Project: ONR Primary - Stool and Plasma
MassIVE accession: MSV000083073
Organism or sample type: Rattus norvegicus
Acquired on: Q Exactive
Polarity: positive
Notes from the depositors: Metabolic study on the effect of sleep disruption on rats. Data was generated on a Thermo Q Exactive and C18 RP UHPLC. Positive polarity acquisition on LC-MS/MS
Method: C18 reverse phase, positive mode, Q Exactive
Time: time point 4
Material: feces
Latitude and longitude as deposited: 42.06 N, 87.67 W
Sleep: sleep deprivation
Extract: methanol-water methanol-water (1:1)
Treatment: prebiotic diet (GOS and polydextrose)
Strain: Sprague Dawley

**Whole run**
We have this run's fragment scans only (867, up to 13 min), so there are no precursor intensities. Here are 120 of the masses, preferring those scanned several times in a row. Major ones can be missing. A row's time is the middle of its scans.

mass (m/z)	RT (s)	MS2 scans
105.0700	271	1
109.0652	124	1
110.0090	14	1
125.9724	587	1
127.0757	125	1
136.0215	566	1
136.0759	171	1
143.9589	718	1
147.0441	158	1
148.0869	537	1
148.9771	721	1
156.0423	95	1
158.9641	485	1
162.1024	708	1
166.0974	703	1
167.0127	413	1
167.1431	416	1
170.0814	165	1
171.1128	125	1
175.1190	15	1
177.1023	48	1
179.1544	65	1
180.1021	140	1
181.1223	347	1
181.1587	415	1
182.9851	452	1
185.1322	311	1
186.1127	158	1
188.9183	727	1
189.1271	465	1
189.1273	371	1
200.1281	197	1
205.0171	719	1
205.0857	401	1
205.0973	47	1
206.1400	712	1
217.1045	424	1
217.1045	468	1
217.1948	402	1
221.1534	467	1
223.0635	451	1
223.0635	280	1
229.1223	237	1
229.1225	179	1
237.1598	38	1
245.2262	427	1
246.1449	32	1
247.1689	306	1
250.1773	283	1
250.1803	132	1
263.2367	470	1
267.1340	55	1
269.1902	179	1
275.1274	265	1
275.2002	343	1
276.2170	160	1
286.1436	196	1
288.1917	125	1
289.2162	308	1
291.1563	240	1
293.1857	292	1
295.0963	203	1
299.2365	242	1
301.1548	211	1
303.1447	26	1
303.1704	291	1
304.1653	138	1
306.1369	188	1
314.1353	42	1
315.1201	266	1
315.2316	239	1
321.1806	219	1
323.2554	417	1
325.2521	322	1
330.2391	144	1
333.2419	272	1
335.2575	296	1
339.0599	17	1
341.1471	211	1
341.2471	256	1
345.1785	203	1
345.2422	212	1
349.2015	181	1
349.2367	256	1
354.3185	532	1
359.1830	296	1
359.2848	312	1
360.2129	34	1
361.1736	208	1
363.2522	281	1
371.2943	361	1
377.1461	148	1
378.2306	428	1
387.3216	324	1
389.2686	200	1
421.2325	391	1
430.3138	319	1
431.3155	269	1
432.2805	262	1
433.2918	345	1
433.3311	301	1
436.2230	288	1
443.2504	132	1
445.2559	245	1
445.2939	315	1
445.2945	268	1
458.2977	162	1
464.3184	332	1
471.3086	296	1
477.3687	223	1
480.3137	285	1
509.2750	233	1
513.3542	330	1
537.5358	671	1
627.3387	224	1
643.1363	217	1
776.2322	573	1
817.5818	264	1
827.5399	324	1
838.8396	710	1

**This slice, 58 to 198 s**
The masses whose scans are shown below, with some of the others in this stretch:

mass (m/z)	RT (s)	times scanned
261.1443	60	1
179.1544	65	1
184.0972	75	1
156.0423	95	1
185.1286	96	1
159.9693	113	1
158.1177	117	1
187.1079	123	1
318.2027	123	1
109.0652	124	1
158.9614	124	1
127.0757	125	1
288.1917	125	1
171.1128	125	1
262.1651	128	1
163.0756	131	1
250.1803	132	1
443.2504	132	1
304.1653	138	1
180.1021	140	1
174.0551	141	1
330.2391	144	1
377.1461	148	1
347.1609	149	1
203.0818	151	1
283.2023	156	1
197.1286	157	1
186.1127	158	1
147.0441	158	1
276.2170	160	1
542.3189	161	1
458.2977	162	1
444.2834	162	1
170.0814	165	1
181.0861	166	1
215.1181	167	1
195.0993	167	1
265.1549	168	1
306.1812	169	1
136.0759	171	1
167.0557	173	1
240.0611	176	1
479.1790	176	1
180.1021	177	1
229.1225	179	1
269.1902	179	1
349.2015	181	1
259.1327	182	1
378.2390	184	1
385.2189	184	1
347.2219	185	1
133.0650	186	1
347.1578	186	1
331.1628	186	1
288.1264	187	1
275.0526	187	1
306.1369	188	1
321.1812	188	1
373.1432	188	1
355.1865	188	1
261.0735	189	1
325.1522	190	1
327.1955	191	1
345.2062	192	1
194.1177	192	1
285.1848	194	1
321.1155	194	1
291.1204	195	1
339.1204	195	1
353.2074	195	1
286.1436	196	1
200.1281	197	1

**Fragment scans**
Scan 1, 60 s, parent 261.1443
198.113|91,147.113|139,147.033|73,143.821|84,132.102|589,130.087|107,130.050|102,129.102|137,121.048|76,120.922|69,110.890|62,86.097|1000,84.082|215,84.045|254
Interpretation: [M+H]+ of C11H20N2O5; a weak lead is gamma-Glutamylleucine, CC(C)CC(NC(=O)CCC(N)C(=O)O)C(=O)O or something close to it.
Annotated peaks:
- m/z 84.045 C4H6NO+
- m/z 84.082 C5H10N+
- m/z 86.097 C5H12N+
- m/z 129.102 C6H13N2O+
- m/z 130.050 C5H8NO3+
- m/z 130.087 C6H12NO2+
- m/z 132.102 C6H14NO2+
- m/z 147.113 C6H15N2O2+
- m/z 198.113 C10H16NO3+ (loss of CH5NO2)

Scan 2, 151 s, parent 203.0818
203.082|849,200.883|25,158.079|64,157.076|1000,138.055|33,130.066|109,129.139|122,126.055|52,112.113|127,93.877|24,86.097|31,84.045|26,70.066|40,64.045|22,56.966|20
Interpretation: Likely formula C11H10N2O2 ([M+H]+, ion C11H11N2O2+).
Annotated peaks:
- m/z 126.055 C6H8NO2+ (loss of C5H3N)
- m/z 130.066 C9H8N+ (loss of C2H3NO2)
- m/z 157.076 C10H9N2+ (loss of CH2O2)
- m/z 203.082 precursor

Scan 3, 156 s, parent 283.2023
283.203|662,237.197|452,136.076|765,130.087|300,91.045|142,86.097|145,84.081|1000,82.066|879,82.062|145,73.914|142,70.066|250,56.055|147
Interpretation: The ion is C15H27N2O3+. A better scan would help confirm this.
Annotated peaks:
- m/z 70.066 C4H8N+
- m/z 82.066 C5H8N+
- m/z 84.081 C5H10N+
- m/z 86.097 C5H12N+
- m/z 130.087 C6H12NO2+
- m/z 136.076 C8H10NO+
- m/z 237.197 C14H25N2O+ (loss of CH2O2)
- m/z 283.203 precursor

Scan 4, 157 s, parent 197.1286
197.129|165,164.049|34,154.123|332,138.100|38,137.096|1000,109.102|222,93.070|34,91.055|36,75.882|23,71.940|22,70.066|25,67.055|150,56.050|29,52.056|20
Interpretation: Likely formula C10H16N2O2 ([M+H]+, ion C10H17N2O2+).
Annotated peaks:
- m/z 67.055 C5H7+
- m/z 109.102 C8H13+ (loss of C2H4N2O2)
- m/z 137.096 C9H13O+ (loss of CH4N2O)
- m/z 154.123 C9H16NO+ (loss of HNCO)
- m/z 197.129 precursor

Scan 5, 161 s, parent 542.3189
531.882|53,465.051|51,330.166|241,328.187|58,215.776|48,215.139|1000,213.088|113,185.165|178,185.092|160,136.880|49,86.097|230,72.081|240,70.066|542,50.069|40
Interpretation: Likely formula C25H43N5O8 ([M+H]+, ion C25H44N5O8+). Class: Polypeptides.
Ranked candidates for C25H43N5O8 [M+H]+:
- 0.06 CCC(C)C(NC(=O)C(N)C(C)C)C(=O)NC(CC(=O)O)C(=O)N1CCCC1C(=O)NC(C(=O)O)C(C)C (in silico)
- 0.04 CC(C)CC(NC(=O)C(N)C(C)C)C(=O)NC(CC(=O)O)C(=O)N1CCCC1C(=O)NC(C(=O)O)C(C)C (in silico)
- 0.90 not listed
Annotated peaks:
- m/z 70.066 C4H8N+
- m/z 72.081 C4H10N+
- m/z 86.097 C5H12N+
- m/z 185.092 C8H13N2O3+
- m/z 185.165 C10H21N2O+
- m/z 213.088 C9H13N2O4+
- m/z 215.139 C10H19N2O3+
- m/z 328.187 C15H26N3O5+
- m/z 330.166 C14H24N3O6+

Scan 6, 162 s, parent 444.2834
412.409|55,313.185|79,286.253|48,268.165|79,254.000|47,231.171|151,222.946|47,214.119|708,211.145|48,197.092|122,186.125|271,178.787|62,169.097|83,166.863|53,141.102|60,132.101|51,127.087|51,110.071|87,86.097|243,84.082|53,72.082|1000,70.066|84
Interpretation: Likely formula C20H37N5O6 ([M+H]+, ion C20H38N5O6+).
Annotated peaks:
- m/z 70.066 C4H8N+
- m/z 72.082 C4H10N+
- m/z 86.097 C5H12N+
- m/z 110.071 C5H8N3+
- m/z 127.087 C6H11N2O+
- m/z 132.101 C6H14NO2+
- m/z 141.102 C7H13N2O+
- m/z 169.097 C8H13N2O2+
- m/z 186.125 C8H16N3O2+
- m/z 197.092 C9H13N2O3+
- m/z 211.145 C11H19N2O2+
- m/z 214.119 C9H16N3O3+
- m/z 231.171 C11H23N2O3+
- m/z 268.165 C13H22N3O3+

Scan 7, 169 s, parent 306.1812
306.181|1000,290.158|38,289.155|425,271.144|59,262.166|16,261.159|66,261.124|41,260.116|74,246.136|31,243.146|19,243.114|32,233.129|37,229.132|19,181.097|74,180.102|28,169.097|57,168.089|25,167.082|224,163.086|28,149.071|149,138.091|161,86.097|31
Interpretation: Tentative composition C16H24N3O3+.
Annotated peaks:
- m/z 86.097 C5H12N+
- m/z 138.091 C8H12NO+
- m/z 149.071 C8H9N2O+
- m/z 167.082 C8H11N2O2+
- m/z 169.097 C8H13N2O2+
- m/z 180.102 C10H14NO2+
- m/z 181.097 C9H13N2O2+
- m/z 233.129 C13H17N2O2+ (loss of C3H7NO)
- m/z 260.116 C14H16N2O3+•
- m/z 261.124 C14H17N2O3+ (loss of C2H7N)
- m/z 271.144 C16H19N2O2+ (loss of H2O + NH3)
- m/z 289.155 C16H21N2O3+ (loss of NH3)
- m/z 306.181 precursor

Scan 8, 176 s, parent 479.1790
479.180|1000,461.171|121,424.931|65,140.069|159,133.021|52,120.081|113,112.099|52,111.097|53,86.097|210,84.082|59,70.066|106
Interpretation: By mass alone: 120.081 C8H10N+, 86.097 C5H12N+. Commonly read as 120.081 (phenylalanine immonium), 86.097 (leucine or isoleucine immonium), though other structures fit. No confident formula. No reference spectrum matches.

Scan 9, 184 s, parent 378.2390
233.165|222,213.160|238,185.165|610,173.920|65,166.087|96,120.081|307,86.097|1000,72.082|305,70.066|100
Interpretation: Likely formula C20H31N3O4 ([M+H]+, ion C20H32N3O4+). Class: Polypeptides.
Ranked candidates for C20H31N3O4 [M+H]+:
- 0.19 Val-Leu-Phe, CC(C)CC(NC(=O)C(N)C(C)C)C(=O)NC(Cc1ccccc1)C(=O)O
- 0.08 Val-Ile-Phe, CCC(C)C(NC(=O)C(N)C(C)C)C(=O)NC(Cc1ccccc1)C(=O)O
- 0.73 not listed
Annotated peaks:
- m/z 70.066 C4H8N+
- m/z 72.082 C4H10N+
- m/z 86.097 C5H12N+
- m/z 120.081 C8H10N+
- m/z 166.087 C9H12NO2+
- m/z 185.165 C10H21N2O+
- m/z 213.160 C11H21N2O2+
- m/z 233.165 C14H21N2O+

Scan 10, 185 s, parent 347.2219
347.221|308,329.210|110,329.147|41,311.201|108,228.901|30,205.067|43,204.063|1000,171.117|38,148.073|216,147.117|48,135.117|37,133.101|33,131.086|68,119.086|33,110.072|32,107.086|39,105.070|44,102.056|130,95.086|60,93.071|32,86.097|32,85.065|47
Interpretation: The ion is C21H31O4+.

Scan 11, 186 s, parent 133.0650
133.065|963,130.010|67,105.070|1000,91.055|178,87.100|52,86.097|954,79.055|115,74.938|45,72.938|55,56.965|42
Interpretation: Neutral losses: CO to 105.070, C2H2O to 91.055. By mass alone: 105.070 C8H9+, 91.055 C7H7+, 86.097 C5H12N+, 79.055 C6H7+. Commonly read as 91.055 (benzyl or tropylium), 86.097 (leucine or isoleucine immonium), though other structures fit. No confident formula. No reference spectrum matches.

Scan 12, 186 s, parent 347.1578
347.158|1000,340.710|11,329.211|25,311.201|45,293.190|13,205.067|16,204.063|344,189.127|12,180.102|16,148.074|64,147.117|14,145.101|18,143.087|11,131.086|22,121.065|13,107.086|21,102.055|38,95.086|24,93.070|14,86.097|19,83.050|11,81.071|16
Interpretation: By mass alone: 145.101 C11H13+, 131.086 C10H11+, 107.086 C8H11+, 102.055 C4H8NO2+, 95.086 C7H11+, 86.097 C5H12N+. No confident formula. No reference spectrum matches.

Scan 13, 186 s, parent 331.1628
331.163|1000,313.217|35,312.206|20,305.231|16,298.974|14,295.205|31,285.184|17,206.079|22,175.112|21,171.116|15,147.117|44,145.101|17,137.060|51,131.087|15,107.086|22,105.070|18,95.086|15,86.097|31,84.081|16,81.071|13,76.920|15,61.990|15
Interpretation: Tentative composition C16H24N2NaO4+.
Annotated peaks:
- m/z 81.071 C6H9+
- m/z 84.081 C5H10N+
- m/z 86.097 C5H12N+
- m/z 95.086 C7H11+
- m/z 105.070 C8H9+
- m/z 107.086 C8H11+
- m/z 131.087 C10H11+
- m/z 137.060 C8H9O2+
- m/z 145.101 C11H13+
- m/z 147.117 C11H15+
- m/z 171.116 C13H15+
- m/z 175.112 C12H15O+
- m/z 206.079 C9H13NNaO3+
- m/z 331.163 precursor

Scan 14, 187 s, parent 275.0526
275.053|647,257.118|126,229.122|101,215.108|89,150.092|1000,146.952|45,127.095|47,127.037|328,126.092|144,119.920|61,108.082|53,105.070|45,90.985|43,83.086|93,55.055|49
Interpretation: Likely formula C12H12O6 ([M+Na]+, ion C12H12NaO6+). Much of the strong signal is not assigned to this ion.

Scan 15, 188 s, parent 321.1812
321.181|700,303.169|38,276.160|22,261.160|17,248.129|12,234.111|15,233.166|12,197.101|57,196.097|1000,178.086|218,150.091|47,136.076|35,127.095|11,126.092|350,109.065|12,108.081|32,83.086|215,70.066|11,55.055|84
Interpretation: Tentative composition C17H25N2O4+.
Annotated peaks:
- m/z 55.055 C4H7+
- m/z 83.086 C6H11+
- m/z 126.092 C7H12NO+
- m/z 150.091 C9H12NO+
- m/z 178.086 C10H12NO2+
- m/z 196.097 C10H14NO3+
- m/z 321.181 precursor

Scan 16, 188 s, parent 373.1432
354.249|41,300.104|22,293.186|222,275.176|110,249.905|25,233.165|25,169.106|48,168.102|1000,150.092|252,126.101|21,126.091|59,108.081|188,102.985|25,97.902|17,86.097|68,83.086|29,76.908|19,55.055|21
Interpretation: By mass alone: 150.092 C9H12NO+, 126.091 C7H12NO+, 108.081 C7H10N+, 86.097 C5H12N+. Formula candidates: C16H25N2O6S+ 0.16. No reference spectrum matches.

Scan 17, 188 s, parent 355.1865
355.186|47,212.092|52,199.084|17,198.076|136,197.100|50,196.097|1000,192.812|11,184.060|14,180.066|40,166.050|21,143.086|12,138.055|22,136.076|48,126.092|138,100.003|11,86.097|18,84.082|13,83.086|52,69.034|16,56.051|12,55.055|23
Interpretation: Formula candidates: C17H27N2O6+ 0.51. Assuming C17H27N2O6+: fragments: 212.092 C10H14NO4+, 198.076 C9H12NO4+, 196.097 C10H14NO3+, 180.066 C9H10NO3+, 136.076 C8H10NO+, 126.092 C7H12NO+, 83.086 C6H11+. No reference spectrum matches.

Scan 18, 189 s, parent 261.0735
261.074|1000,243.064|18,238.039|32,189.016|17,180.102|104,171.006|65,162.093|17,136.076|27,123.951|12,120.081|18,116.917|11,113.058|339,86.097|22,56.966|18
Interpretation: Likely formula C12H14O5 ([M+Na]+, ion C12H14NaO5+).
Ranked candidates for C12H14O5 [M+Na]+:
- 0.22 2-(4-hydroxybutoxycarbonyl)benzoic acid, O=C(O)c1ccccc1C(=O)OCCCCO
- 0.07 2-(3-hydroxybutoxycarbonyl)benzoic acid, CC(O)CCOC(=O)c1ccccc1C(=O)O
- 0.03 2-(2-hydroxybutoxycarbonyl)benzoic acid, CCC(O)COC(=O)c1ccccc1C(=O)O
- 0.68 not listed
Annotated peaks:
- m/z 113.058 C4H10NaO2+
- m/z 189.016 C8H6NaO4+ (loss of C4H8O)
- m/z 243.064 C12H12NaO4+ (loss of H2O)
- m/z 261.074 precursor

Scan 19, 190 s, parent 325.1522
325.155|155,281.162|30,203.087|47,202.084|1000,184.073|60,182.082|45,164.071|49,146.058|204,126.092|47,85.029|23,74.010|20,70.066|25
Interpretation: Likely formula C17H22N2O3 ([M+Na]+, ion C17H22N2NaO3+).
Annotated peaks:
- m/z 126.092 C7H12NO+
- m/z 146.058 C7H9NNaO+
- m/z 164.071 C9H10NO2+
- m/z 182.082 C9H12NO3+
- m/z 202.084 C10H13NNaO2+
- m/z 325.155 precursor

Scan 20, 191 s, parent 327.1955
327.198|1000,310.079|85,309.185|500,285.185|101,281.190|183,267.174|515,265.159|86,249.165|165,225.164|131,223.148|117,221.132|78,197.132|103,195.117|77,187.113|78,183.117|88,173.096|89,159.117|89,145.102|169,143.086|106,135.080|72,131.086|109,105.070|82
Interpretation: The ion is C21H27O3+.
Annotated peaks:
- m/z 105.070 C8H9+
- m/z 131.086 C10H11+
- m/z 135.080 C9H11O+
- m/z 143.086 C11H11+
- m/z 145.102 C11H13+
- m/z 159.117 C12H15+
- m/z 173.096 C12H13O+
- m/z 183.117 C14H15+
- m/z 187.113 C13H15O+
- m/z 195.117 C15H15+
- m/z 197.132 C15H17+
- m/z 223.148 C17H19+
- m/z 225.164 C17H21+
- m/z 249.165 C19H21+ (loss of C2H6O3)
- m/z 265.159 C19H21O+ (loss of C2H6O2)
- m/z 267.174 C19H23O+ (loss of C2H4O2)
- m/z 281.190 C20H25O+ (loss of CH2O2)
- m/z 285.185 C19H25O2+ (loss of C2H2O)
- m/z 309.185 C21H25O2+ (loss of H2O)
- m/z 327.198 precursor

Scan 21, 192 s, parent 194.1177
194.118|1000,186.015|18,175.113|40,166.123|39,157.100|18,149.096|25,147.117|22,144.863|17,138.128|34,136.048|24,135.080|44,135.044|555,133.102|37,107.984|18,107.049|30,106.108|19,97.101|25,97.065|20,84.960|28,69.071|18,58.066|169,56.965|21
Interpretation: [M]+ of C11H16NO2; best candidate, uncertain: (4-carboxyphenyl)methyl-trimethylazanium, C[N+](C)(C)Cc1ccc(C(=O)O)cc1.
Ranked candidates for C11H16NO2 [M]+:
- 0.54 (4-carboxyphenyl)methyl-trimethylazanium, C[N+](C)(C)Cc1ccc(C(=O)O)cc1
- 0.06 (3-carboxyphenyl)methyl-trimethylazanium, C[N+](C)(C)Cc1cccc(C(=O)O)c1
- 0.40 not listed
Annotated peaks:
- m/z 58.066 C3H8N+
- m/z 97.101 C7H13+ (loss of C4H3NO2)
- m/z 107.049 C7H7O+ (loss of C4H9NO)
- m/z 133.102 C10H13+ (loss of CH3NO2)
- m/z 135.044 C8H7O2+ (loss of C3H9N)
- m/z 135.080 C9H11O+ (loss of C2H5NO)
- m/z 138.128 C9H16N+ (loss of C2O2)
- m/z 149.096 C10H13O+ (loss of CH3NO)
- m/z 166.123 C10H16NO+ (loss of CO)
- m/z 194.118 precursor

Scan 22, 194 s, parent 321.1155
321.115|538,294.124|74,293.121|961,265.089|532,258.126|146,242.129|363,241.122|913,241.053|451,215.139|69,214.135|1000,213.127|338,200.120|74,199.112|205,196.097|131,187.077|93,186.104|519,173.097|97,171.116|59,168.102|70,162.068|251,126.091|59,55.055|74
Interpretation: Neutral losses: CO to 293.121. Formula candidates: C17H21O4S+ 0.57. If right, neutral C17H20O4S, [M+H]+. Assuming C17H21O4S+: assigned product ions: 293.121 C16H21O3S+, 265.089 C14H17O3S+, 241.122 C16H17O2+, 241.053 C11H13O4S+, 213.127 C15H17O+, 199.112 C14H15O+, 187.077 C12H11O2+, 173.097 C12H13O+, 171.116 C13H15+, 55.055 C4H7+. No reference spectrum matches.

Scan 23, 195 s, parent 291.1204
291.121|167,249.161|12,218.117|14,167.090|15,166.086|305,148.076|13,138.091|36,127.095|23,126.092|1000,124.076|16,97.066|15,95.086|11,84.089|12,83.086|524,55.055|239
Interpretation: Tentative composition C14H20NaO5+. A better scan would help confirm this. Much of the strong signal is not assigned to this ion.

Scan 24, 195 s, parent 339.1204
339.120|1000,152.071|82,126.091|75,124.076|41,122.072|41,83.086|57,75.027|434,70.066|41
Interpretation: The ion is C18H20NaO5+. Another ion of the same compound would help confirm this.

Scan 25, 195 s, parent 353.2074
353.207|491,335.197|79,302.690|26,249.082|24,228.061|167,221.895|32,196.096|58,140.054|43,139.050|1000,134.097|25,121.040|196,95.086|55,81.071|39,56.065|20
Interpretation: Tentative composition C21H30NaO3+. Another ion of the same compound would help confirm this.

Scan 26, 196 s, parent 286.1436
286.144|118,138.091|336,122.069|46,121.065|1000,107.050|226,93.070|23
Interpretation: Likely 3-(4-hydroxyphenyl)-N-[2-(4-hydroxyphenyl)ethyl]propanamide, O=C(CCc1ccc(O)cc1)NCCc1ccc(O)cc1 (C17H19NO3, [M+H]+). Class: Phenols.
Ranked candidates for C17H19NO3 [M+H]+:
- 0.72 3-(4-hydroxyphenyl)-N-[2-(4-hydroxyphenyl)ethyl]propanamide, O=C(CCc1ccc(O)cc1)NCCc1ccc(O)cc1
- 0.28 not listed
Annotated peaks:
- m/z 107.050 C7H7O+ hydroxybenzyl
- m/z 121.065 C8H9O+
- m/z 138.091 C8H12NO+
- m/z 286.144 precursor

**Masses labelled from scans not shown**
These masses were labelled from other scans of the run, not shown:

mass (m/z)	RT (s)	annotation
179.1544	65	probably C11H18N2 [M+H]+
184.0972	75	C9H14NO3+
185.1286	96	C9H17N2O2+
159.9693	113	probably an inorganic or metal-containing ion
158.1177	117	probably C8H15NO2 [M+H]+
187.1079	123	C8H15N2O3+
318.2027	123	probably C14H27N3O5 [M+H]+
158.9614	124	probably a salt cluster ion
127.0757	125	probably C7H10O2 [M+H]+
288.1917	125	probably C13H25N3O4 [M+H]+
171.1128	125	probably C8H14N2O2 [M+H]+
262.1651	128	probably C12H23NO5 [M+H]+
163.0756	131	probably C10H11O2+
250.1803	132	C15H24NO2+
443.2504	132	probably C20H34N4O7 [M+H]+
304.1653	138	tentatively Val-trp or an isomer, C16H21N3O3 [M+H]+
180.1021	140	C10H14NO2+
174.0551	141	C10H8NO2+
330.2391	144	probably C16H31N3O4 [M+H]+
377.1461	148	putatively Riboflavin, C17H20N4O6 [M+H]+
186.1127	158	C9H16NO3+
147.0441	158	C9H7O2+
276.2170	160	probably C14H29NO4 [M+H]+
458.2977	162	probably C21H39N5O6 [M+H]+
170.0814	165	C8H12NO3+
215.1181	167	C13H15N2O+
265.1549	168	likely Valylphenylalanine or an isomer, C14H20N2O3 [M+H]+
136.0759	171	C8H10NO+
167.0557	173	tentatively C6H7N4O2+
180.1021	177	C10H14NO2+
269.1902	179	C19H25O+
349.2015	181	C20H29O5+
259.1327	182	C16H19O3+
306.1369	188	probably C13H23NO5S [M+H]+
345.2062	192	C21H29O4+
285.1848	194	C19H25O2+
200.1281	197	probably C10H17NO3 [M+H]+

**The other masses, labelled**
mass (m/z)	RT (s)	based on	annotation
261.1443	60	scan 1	tentatively gamma-Glutamylleucine or an isomer, C11H20N2O5 [M+H]+
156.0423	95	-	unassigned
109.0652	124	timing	probably [M+H-H2O]+ of the molecule that gives 127.0757 (C7H10O2)
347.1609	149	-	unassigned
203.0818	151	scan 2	probably C11H10N2O2 [M+H]+
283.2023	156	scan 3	probably C15H27N2O3+
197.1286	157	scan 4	probably C10H16N2O2 [M+H]+
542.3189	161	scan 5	probably C25H43N5O8 [M+H]+
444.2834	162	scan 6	probably C20H37N5O6 [M+H]+
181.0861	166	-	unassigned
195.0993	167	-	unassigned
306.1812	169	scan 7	tentatively C16H24N3O3+
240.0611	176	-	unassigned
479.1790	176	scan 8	unassigned
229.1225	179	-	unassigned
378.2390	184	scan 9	probably C20H31N3O4 [M+H]+
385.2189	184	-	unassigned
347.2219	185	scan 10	probably C21H31O4+
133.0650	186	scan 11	unassigned
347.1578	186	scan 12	unassigned
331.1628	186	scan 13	tentatively C16H24N2NaO4+
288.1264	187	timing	probably [M+H-H2O]+ of the molecule that gives 306.1369 (C13H23NO5S)
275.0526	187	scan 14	probably C12H12O6 [M+Na]+ (the spectrum may be mixed)
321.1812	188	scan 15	tentatively C17H25N2O4+
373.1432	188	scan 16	unassigned
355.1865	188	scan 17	unassigned
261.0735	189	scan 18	probably C12H14O5 [M+Na]+
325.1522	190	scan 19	probably C17H22N2O3 [M+Na]+
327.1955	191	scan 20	C21H27O3+
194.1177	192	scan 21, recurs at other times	tentatively (4-carboxyphenyl)methyl-trimethylazanium, C11H16NO2 [M]+, usually a lab contaminant (perhaps background, or a peak's tail)
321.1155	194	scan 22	unassigned
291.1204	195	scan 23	tentatively C14H20NaO5+ (the spectrum may be mixed)
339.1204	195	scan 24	probably C18H20NaO5+
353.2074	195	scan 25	tentatively C21H30NaO3+
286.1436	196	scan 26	likely 3-(4-hydroxyphenyl)-N-[2-(4-hydroxyphenyl)ethyl]propanamide, C17H19NO3 [M+H]+

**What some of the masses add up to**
- At 125 s, 2 masses probably come from one molecule, C7H10O2: 127.0757 [M+H]+ and 109.0652 [M+H-H2O]+.
- At 188 s, 2 masses probably come from one molecule, C13H23NO5S: 306.1369 [M+H]+ and 288.1264 [M+H-H2O]+.